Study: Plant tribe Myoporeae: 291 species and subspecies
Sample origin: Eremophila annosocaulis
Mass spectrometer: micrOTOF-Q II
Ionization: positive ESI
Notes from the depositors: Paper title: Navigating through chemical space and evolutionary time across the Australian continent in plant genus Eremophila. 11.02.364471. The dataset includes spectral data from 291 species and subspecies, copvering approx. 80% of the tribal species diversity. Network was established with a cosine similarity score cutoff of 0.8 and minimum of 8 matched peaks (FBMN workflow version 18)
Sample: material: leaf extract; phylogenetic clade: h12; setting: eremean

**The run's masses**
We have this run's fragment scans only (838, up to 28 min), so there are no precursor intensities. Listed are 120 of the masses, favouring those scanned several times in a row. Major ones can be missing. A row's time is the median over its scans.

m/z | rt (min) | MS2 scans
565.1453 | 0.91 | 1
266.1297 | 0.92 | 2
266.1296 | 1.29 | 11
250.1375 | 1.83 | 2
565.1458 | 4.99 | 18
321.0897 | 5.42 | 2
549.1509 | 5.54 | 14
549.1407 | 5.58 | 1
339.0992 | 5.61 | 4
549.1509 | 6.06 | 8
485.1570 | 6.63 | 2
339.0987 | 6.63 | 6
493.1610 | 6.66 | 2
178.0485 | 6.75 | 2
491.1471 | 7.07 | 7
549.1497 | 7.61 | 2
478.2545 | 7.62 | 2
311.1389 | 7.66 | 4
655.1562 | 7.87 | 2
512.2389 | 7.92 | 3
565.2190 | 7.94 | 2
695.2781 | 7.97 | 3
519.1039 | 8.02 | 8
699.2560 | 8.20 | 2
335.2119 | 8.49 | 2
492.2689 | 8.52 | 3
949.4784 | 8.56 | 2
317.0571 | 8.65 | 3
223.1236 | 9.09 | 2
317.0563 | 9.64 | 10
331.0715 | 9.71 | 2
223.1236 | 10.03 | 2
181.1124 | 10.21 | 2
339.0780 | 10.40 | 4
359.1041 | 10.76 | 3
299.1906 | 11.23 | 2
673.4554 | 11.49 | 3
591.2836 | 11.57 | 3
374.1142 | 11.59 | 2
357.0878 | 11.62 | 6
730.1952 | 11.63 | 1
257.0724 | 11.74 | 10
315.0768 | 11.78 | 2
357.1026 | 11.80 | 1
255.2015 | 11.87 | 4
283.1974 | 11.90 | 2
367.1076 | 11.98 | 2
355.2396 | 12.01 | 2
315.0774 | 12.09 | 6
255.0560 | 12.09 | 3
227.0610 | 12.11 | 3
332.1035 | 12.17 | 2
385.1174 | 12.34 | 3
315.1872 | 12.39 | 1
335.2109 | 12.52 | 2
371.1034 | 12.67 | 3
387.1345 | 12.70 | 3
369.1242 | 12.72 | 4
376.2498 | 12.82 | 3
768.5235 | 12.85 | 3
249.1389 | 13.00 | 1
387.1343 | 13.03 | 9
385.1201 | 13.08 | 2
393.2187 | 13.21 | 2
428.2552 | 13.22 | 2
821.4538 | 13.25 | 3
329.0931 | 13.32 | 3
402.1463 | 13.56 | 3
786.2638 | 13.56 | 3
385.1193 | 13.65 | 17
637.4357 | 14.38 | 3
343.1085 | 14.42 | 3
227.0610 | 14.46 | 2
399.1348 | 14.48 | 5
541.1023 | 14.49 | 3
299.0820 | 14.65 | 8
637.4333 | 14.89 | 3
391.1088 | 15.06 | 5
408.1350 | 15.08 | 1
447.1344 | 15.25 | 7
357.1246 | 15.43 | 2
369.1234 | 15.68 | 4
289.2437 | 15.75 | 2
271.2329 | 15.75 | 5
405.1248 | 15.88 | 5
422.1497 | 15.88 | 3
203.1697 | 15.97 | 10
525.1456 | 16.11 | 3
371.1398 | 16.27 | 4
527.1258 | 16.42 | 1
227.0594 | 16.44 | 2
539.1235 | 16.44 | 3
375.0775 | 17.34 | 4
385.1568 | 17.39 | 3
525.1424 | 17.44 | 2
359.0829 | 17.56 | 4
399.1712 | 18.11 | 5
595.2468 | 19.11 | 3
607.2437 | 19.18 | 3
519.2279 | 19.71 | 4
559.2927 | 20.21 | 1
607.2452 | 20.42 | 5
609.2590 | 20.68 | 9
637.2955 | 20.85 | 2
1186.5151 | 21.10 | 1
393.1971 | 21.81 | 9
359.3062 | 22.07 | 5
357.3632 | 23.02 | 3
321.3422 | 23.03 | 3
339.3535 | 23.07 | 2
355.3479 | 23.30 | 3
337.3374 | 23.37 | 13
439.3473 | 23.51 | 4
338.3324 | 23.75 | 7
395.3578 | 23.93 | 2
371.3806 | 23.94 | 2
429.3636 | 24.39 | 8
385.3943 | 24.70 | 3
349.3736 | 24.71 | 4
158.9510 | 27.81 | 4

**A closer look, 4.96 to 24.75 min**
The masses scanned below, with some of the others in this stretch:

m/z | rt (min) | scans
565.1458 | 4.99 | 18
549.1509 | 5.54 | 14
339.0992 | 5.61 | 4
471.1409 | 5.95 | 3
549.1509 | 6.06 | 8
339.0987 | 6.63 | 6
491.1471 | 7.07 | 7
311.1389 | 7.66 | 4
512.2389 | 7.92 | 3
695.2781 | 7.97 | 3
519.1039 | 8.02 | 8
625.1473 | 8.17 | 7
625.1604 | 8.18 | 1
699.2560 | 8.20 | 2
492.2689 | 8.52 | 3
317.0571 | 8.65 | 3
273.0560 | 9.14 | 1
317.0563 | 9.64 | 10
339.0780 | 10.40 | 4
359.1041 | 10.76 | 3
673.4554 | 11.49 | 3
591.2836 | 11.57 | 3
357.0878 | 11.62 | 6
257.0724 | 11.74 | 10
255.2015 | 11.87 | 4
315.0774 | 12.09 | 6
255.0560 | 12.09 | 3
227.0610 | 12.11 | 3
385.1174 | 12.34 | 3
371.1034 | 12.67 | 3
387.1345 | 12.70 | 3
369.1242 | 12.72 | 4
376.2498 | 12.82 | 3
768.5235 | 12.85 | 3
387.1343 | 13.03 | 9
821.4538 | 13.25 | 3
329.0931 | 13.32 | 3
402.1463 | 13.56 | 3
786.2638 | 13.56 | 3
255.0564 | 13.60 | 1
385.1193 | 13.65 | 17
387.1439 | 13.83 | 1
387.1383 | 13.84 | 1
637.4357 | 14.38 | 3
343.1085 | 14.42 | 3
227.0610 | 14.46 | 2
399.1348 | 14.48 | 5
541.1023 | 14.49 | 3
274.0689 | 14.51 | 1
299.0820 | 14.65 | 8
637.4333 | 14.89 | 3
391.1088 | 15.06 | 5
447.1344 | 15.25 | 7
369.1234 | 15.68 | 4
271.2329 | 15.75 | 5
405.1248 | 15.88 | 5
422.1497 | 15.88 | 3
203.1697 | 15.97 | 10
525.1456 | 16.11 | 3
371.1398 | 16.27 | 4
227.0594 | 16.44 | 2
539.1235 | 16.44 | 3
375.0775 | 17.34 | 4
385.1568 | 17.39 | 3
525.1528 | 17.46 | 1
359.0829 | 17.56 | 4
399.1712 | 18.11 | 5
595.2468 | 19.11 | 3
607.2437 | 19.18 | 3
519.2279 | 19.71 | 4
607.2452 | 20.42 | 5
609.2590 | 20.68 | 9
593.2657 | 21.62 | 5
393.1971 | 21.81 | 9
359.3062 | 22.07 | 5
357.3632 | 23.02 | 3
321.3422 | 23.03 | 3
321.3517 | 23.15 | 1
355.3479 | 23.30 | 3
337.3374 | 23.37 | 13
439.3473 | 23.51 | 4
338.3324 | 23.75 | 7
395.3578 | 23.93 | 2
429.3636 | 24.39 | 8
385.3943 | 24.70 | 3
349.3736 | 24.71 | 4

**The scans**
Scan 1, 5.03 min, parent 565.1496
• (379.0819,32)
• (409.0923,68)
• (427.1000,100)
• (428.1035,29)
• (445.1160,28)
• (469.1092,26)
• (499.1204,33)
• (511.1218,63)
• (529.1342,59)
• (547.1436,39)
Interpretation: Ion C26H29O14+, likely [M+H]+ of C26H28O14; structure open. This scan alone may not settle the call. Confidence 0.90.
Peaks: 547.1436 = C26H27O13+ loss of H2O; 529.1342 = C26H25O12+ loss of 2 H2O; 511.1218 = C26H23O11+ loss of 3 H2O; 499.1204 = C25H23O11+; 469.1092 = C24H21O10+; 445.1160 = C22H21O10+ loss of C4H8O4; 427.1000 = C22H19O9+ loss of C4H10O5

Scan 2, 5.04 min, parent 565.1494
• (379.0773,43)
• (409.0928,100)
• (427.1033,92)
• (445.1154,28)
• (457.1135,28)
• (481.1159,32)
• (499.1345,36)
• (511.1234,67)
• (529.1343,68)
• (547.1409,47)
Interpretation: Ion C26H29O14+, likely [M+H]+ of C26H28O14; structure open. This scan alone may not settle the call. Confidence 0.90.
Peaks: 547.1409 = C26H27O13+ loss of H2O; 529.1343 = C26H25O12+ loss of 2 H2O; 511.1234 = C26H23O11+ loss of 3 H2O; 481.1159 = C25H21O10+; 457.1135 = C23H21O10+ loss of C3H8O4; 445.1154 = C22H21O10+ loss of C4H8O4; 409.0928 = C15H21O13+ loss of C11H8O

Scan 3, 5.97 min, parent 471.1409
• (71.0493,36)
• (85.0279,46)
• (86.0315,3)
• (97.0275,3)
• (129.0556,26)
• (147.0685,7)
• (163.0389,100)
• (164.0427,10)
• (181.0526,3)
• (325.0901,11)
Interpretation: Reads as metal adduct ion. Confidence 0.58.

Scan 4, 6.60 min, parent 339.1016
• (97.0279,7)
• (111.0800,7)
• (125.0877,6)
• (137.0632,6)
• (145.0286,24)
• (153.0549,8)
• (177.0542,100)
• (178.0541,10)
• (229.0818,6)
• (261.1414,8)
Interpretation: Best ion formula, uncertain: C16H19O8+. Confidence 0.79.
Peaks: 177.0542 = C10H9O3+ loss of C6H10O5; 153.0549 = C8H9O3+ loss of C8H10O5; 145.0286 = C9H5O2+ loss of C7H14O6; 111.0800 = C7H11O+; 97.0279 = C5H5O2+

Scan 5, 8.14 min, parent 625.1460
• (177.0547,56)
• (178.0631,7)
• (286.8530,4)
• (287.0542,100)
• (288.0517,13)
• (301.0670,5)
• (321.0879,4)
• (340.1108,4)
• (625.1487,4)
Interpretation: Ion C31H29O14+, likely [M+H]+ of C31H28O14; structure open. Confidence 0.88. Class: Flavonoids.
Peaks: 625.1487 = C31H29O14+ precursor; 321.0879 = C23H13O2+; 287.0542 = C15H11O6+; 177.0547 = C10H9O3+
Candidates for C31H28O14 [M+H]+, with the chance of each: Buddlenoid b, COc1cc(C=CC(=O)OCC2OC(Oc3cc(O)c4c(=O)c(O)c(-c5ccc(O)cc5)oc4c3)C(O)C(O)C2O)ccc1O 10%; COc1cc(C=CC(=O)OCC2OC(Oc3cc(O)c4c(=O)cc(-c5ccc(O)c(O)c5)oc4c3)C(O)C(O)C2O)ccc1O 4%; none of these 86%

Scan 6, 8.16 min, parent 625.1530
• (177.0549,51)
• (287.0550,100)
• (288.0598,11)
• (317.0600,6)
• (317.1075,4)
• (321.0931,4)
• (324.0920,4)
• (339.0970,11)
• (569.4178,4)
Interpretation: Ion C31H29O14+, likely [M+H]+ of C31H28O14; structure open. Confidence 0.89. Class: Flavonoids.
Peaks: 287.0550 = C15H11O6+; 177.0549 = C10H9O3+
Candidates for C31H28O14 [M+H]+, with the chance of each: Buddlenoid b, COc1cc(C=CC(=O)OCC2OC(Oc3cc(O)c4c(=O)c(O)c(-c5ccc(O)cc5)oc4c3)C(O)C(O)C2O)ccc1O 10%; COc1cc(C=CC(=O)OCC2OC(Oc3cc(O)c4c(=O)cc(-c5ccc(O)c(O)c5)oc4c3)C(O)C(O)C2O)ccc1O 4%; none of these 86%

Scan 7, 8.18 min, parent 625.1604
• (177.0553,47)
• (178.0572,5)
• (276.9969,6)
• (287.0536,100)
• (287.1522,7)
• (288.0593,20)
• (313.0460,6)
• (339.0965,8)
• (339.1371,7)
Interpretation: Ion C31H29O14+, likely [M+H]+ of C31H28O14; structure open. Confidence 0.89. Class: Flavonoids.
Peaks: 339.1371 = C24H19O2+; 287.0536 = C15H11O6+; 177.0553 = C10H9O3+
Candidates for C31H28O14 [M+H]+, with the chance of each: Buddlenoid b, COc1cc(C=CC(=O)OCC2OC(Oc3cc(O)c4c(=O)c(O)c(-c5ccc(O)cc5)oc4c3)C(O)C(O)C2O)ccc1O 10%; COc1cc(C=CC(=O)OCC2OC(Oc3cc(O)c4c(=O)cc(-c5ccc(O)c(O)c5)oc4c3)C(O)C(O)C2O)ccc1O 4%; none of these 86%

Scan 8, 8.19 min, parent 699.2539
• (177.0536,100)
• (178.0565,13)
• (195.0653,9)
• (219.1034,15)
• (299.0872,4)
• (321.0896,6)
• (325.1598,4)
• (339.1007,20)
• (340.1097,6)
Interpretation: Best ion formula, uncertain: C32H43O17+. Confidence 0.78.
Peaks: 339.1007 = C23H15O3+; 325.1598 = C24H21O+; 321.0896 = C23H13O2+; 219.1034 = C13H15O3+; 195.0653 = C10H11O4+; 177.0536 = C10H9O3+

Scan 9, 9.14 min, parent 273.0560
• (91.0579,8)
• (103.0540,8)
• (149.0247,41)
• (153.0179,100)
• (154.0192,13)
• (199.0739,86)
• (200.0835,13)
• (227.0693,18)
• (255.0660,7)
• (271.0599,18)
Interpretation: Reads as metal adduct ion. Confidence 0.63.

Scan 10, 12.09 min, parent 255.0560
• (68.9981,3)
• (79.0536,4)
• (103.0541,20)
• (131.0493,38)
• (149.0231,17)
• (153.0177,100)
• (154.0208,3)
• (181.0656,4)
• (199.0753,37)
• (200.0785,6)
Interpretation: Likely calcium adduct ion: CaC10H15O5+. Confidence 0.51.

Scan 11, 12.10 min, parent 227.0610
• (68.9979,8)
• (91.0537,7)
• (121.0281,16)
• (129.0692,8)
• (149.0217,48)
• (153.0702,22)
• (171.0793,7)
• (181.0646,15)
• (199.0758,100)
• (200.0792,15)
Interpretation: Likely calcium adduct ion: CaC9H15O4+. Confidence 0.57.

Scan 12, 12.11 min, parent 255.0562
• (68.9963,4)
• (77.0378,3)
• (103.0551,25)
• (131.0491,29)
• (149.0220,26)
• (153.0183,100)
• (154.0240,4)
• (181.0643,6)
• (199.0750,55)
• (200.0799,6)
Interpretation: Likely calcium adduct ion: CaC10H15O5+. Confidence 0.51.

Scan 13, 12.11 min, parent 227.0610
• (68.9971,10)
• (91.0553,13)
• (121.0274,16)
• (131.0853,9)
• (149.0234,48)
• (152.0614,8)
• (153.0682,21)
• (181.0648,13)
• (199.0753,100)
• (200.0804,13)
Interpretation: Likely calcium adduct ion: CaC9H15O4+. Confidence 0.57.

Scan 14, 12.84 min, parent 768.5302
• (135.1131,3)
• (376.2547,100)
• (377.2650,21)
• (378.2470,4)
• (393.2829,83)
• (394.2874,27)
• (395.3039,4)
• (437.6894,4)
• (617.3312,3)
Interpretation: Best ion formula, uncertain: C42H70N7O6+. Another ion of the same compound would help confirm this. Confidence 0.51.

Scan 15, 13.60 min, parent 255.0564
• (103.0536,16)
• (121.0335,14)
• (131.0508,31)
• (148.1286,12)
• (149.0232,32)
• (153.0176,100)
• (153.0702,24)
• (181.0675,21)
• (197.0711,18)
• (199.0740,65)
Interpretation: Likely calcium adduct ion: CaC10H15O5+. Confidence 0.51.

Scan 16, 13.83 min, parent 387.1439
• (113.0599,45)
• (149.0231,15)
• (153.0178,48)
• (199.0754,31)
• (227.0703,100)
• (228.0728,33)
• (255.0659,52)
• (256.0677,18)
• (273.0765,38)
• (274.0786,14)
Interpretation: Ion C21H23O7+, likely [M+H]+ of C21H22O7; structure open. This scan alone may not settle the call. Confidence 0.81.
Peaks: 273.0765 = C15H13O5+ loss of C6H10O2; 255.0659 = C15H11O4+ loss of C6H12O3; 227.0703 = C14H11O3+ loss of C7H12O4; 199.0754 = C13H11O2+ loss of C8H12O5; 153.0178 = C7H5O4+; 149.0231 = C8H5O3+; 113.0599 = C6H9O2+

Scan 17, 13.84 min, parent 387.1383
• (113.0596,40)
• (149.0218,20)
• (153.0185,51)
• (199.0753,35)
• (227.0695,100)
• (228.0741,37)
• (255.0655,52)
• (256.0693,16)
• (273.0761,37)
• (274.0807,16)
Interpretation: Best ion formula, uncertain: C21H23O7+. This scan alone may not settle the call. Confidence 0.64.
Peaks: 273.0761 = C15H13O5+ loss of C6H10O2; 255.0655 = C15H11O4+ loss of C6H12O3; 227.0695 = C14H11O3+ loss of C7H12O4; 199.0753 = C13H11O2+ loss of C8H12O5; 153.0185 = C7H5O4+; 149.0218 = C8H5O3+; 113.0596 = C6H9O2+

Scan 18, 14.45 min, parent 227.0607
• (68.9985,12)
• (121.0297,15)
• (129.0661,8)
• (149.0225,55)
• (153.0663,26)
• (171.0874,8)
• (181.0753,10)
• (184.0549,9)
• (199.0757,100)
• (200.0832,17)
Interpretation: Likely calcium adduct ion: CaC9H15O4+. Confidence 0.57.

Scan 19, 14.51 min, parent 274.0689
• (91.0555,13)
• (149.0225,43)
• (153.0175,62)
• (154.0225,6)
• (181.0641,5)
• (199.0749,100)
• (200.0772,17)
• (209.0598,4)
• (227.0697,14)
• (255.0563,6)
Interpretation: Best ion formula, uncertain: C14H12NO5+. Confidence 0.66.
Peaks: 199.0749 = C13H11O2+ loss of CHNO3; 181.0641 = C13H9O+ loss of CH3NO4; 153.0175 = C7H5O4+ loss of C7H7NO; 149.0225 = C8H5O3+ loss of C6H7NO2; 91.0555 = C7H7+ loss of C7H5NO5

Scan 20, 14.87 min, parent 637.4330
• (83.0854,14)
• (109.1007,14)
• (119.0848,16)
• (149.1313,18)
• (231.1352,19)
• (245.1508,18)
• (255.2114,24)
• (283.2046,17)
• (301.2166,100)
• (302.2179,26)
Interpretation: Best ion formula, uncertain: C36H61O9+. This scan alone may not settle the call. Confidence 0.69.
Peaks: 301.2166 = C20H29O2+; 283.2046 = C20H27O+; 255.2114 = C19H27+; 245.1508 = C16H21O2+; 231.1352 = C15H19O2+; 149.1313 = C11H17+; 119.0848 = C9H11+; 109.1007 = C8H13+; 83.0854 = C6H11+

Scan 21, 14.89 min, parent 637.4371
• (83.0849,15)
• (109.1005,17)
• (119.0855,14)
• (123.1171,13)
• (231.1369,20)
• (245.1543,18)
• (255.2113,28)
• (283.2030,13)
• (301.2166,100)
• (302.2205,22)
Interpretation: Best ion formula, uncertain: C40H61O6+. This scan alone may not settle the call. Confidence 0.73.
Peaks: 301.2166 = C20H29O2+; 283.2030 = C20H27O+; 255.2113 = C19H27+; 245.1543 = C16H21O2+; 231.1369 = C15H19O2+; 123.1171 = C9H15+; 119.0855 = C9H11+; 109.1005 = C8H13+; 83.0849 = C6H11+

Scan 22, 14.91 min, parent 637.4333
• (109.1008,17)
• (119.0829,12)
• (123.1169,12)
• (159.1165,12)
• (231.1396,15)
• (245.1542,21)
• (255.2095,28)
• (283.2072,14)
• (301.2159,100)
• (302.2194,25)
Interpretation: Best ion formula, uncertain: C36H61O9+. This scan alone may not settle the call. Confidence 0.66.
Peaks: 301.2159 = C20H29O2+; 283.2072 = C20H27O+; 255.2095 = C19H27+; 245.1542 = C16H21O2+; 231.1396 = C15H19O2+; 159.1165 = C12H15+; 123.1169 = C9H15+; 109.1008 = C8H13+

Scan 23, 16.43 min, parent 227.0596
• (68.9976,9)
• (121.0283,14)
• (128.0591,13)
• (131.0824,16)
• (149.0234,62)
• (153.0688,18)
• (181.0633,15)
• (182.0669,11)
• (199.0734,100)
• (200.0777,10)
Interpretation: Likely calcium adduct ion: CaC9H15O4+. Confidence 0.57.

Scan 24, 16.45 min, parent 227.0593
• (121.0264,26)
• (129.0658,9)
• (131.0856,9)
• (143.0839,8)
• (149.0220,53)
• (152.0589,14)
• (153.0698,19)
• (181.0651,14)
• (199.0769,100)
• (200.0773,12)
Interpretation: Likely calcium adduct ion: CaC9H15O4+. Confidence 0.57.

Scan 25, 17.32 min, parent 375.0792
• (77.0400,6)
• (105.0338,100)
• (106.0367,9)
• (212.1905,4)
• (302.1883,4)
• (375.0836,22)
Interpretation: Best ion formula, uncertain: C23H16ClO3+. Confidence 0.51.
Peaks: 105.0338 = C7H5O+; 77.0400 = C6H5+
Candidates for C23H15ClO3 [M+H]+, with the chance of each: 8-benzoyl-3-chloro-6-methyl-2-phenylchromen-4-one, Cc1cc(C(=O)c2ccccc2)c2oc(-c3ccccc3)c(Cl)c(=O)c2c1 39%; none of these 61%

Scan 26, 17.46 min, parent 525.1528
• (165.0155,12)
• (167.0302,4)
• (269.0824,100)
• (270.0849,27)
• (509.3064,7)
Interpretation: Best ion formula, uncertain: C31H25O8+. Confidence 0.68.
Peaks: 269.0824 = C16H13O4+
Candidates for C31H24O8 [M+H]+, with the chance of each: emodin-physcion bianthrone, COc1cc(O)c2c(c1)C(C1c3cc(C)cc(O)c3C(=O)c3c(O)cc(O)cc31)c1cc(C)cc(O)c1C2=O 37%; none of these 63%

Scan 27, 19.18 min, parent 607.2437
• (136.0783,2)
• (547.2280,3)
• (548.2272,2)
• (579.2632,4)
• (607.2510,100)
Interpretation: Best ion formula, uncertain: C32H40NaO10+. This scan alone may not settle the call.

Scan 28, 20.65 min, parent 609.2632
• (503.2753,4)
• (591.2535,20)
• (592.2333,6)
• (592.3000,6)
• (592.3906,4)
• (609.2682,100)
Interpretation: Best ion formula, uncertain: C32H42NaO10+. This scan alone may not settle the call. Confidence 0.76.
Peaks: 609.2682 = C32H42NaO10+ precursor; 591.2535 = C32H40NaO9+ loss of H2O; 503.2753 = C30H40NaO5+ loss of C2H2O5

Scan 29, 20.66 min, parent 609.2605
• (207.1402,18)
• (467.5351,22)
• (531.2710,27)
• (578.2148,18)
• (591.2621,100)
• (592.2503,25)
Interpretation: Best ion formula, uncertain: C32H42NaO10+. This scan alone may not settle the call. Confidence 0.76.
Peaks: 591.2621 = C32H40NaO9+ loss of H2O; 531.2710 = C31H40NaO6+ loss of CH2O4

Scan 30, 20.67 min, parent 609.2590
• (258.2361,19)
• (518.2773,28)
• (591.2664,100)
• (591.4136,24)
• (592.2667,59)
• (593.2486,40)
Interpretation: Best ion formula, uncertain: C32H42NaO10+. This scan alone may not settle the call.

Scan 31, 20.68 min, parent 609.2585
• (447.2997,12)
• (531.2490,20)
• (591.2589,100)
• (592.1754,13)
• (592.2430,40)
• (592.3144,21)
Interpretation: Best ion formula, uncertain: C32H42NaO10+. This scan alone may not settle the call.

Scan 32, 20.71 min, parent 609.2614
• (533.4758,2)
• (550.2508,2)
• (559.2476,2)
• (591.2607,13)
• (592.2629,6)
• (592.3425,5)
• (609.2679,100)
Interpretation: Best ion formula, uncertain: C32H42NaO10+. This scan alone may not settle the call. Confidence 0.67.
Peaks: 609.2679 = C32H42NaO10+ precursor; 591.2607 = C32H40NaO9+ loss of H2O

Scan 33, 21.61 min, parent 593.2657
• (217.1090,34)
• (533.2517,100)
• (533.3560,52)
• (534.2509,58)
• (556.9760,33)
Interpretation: Best ion formula, uncertain: C32H42NaO9+. This scan alone may not settle the call.

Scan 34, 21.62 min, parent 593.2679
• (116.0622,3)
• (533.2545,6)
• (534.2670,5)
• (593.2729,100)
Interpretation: Best ion formula, uncertain: C32H42NaO9+. This scan alone may not settle the call. Confidence 0.74.

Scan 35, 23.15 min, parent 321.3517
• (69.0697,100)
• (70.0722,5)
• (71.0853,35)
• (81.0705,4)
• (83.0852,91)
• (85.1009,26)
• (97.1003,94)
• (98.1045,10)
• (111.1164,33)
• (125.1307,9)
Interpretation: Best ion formula, uncertain: C23H45+. Confidence 0.59.
Peaks: 125.1307 = C9H17+ loss of C14H28; 111.1164 = C8H15+; 97.1003 = C7H13+; 85.1009 = C6H13+; 83.0852 = C6H11+; 81.0705 = C6H9+; 71.0853 = C5H11+; 69.0697 = C5H9+

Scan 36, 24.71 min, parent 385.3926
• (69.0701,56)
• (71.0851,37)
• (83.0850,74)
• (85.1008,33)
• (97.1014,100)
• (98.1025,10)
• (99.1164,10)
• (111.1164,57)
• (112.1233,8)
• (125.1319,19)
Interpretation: Best ion formula, uncertain: C25H54P+.

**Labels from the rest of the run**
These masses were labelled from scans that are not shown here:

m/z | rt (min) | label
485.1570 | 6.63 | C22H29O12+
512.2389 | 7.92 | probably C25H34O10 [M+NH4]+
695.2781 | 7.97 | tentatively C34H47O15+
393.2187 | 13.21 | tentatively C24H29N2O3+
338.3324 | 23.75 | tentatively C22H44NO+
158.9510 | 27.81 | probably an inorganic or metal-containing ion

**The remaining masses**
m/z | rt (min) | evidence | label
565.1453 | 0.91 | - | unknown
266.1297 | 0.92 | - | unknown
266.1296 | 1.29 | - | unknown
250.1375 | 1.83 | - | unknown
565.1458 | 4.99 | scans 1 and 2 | probably C26H28O14 [M+H]+
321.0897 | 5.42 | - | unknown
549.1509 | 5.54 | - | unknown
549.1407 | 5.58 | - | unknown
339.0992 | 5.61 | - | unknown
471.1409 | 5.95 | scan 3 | probably a metal adduct ion
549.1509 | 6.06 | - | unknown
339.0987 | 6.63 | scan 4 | tentatively C16H19O8+
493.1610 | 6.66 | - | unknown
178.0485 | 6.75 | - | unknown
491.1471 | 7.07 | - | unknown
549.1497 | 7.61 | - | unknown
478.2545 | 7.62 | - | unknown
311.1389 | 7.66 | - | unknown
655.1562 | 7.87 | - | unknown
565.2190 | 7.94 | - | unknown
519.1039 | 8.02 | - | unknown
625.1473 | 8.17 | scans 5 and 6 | probably C31H28O14 [M+H]+
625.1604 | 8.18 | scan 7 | probably C31H28O14 [M+H]+
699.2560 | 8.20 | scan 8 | tentatively C32H43O17+
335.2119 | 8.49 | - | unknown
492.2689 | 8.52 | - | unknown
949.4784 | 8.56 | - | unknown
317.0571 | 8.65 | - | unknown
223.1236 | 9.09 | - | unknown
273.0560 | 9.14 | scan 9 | probably a metal adduct ion
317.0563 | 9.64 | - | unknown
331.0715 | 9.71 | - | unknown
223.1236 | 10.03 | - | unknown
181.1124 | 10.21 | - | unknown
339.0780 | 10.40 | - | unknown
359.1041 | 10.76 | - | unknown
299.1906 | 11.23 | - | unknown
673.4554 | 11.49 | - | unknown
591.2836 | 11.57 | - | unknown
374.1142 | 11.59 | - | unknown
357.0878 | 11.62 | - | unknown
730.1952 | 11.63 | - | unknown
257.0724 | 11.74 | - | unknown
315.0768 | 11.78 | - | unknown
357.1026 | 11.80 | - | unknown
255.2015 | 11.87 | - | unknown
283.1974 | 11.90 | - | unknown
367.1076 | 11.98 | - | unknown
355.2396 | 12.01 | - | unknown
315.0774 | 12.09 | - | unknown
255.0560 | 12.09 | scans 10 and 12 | probably a calcium adduct ion
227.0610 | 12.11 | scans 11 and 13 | probably a calcium adduct ion
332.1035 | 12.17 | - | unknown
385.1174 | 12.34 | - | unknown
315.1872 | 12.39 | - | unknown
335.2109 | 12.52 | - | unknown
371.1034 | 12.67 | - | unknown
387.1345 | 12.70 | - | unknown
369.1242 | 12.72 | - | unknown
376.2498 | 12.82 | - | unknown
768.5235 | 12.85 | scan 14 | tentatively C42H70N7O6+
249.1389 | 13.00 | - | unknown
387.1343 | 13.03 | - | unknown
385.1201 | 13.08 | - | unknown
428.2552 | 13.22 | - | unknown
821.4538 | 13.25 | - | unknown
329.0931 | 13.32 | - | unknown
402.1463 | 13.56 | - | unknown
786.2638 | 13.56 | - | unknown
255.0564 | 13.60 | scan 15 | probably a calcium adduct ion
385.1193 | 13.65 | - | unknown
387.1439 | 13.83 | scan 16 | probably C21H22O7 [M+H]+
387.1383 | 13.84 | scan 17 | tentatively C21H23O7+
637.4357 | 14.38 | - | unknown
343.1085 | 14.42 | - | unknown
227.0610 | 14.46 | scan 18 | probably a calcium adduct ion
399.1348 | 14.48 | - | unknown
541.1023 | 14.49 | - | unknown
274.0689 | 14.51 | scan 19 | tentatively C14H12NO5+
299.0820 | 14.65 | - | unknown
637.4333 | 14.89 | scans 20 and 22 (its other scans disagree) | tentatively C36H61O9+
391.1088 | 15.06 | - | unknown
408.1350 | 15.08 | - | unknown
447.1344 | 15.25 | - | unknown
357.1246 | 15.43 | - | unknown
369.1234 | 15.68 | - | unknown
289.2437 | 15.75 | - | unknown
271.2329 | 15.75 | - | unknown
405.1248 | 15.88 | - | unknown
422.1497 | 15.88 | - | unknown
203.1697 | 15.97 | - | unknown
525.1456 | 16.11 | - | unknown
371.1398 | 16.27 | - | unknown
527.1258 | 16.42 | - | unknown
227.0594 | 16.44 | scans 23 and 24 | probably a calcium adduct ion
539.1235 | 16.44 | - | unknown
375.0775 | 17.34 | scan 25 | tentatively C23H16ClO3+
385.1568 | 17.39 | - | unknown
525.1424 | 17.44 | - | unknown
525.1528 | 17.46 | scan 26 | tentatively C31H25O8+
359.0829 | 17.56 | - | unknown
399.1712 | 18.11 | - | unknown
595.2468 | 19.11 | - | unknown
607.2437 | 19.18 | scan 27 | tentatively C32H40NaO10+
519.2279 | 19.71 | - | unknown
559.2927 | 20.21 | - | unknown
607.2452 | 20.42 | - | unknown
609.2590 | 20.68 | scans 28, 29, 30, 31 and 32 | tentatively C32H42NaO10+
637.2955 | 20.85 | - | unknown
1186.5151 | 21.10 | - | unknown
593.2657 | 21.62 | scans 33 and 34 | tentatively C32H42NaO9+
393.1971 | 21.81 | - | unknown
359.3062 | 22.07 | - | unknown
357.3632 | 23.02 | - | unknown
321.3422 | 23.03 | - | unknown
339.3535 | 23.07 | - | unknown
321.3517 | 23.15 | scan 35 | tentatively C23H45+
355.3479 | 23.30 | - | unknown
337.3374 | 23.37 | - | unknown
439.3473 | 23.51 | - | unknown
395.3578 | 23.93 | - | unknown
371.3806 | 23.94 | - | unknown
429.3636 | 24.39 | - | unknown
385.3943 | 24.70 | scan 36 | tentatively C25H54P+
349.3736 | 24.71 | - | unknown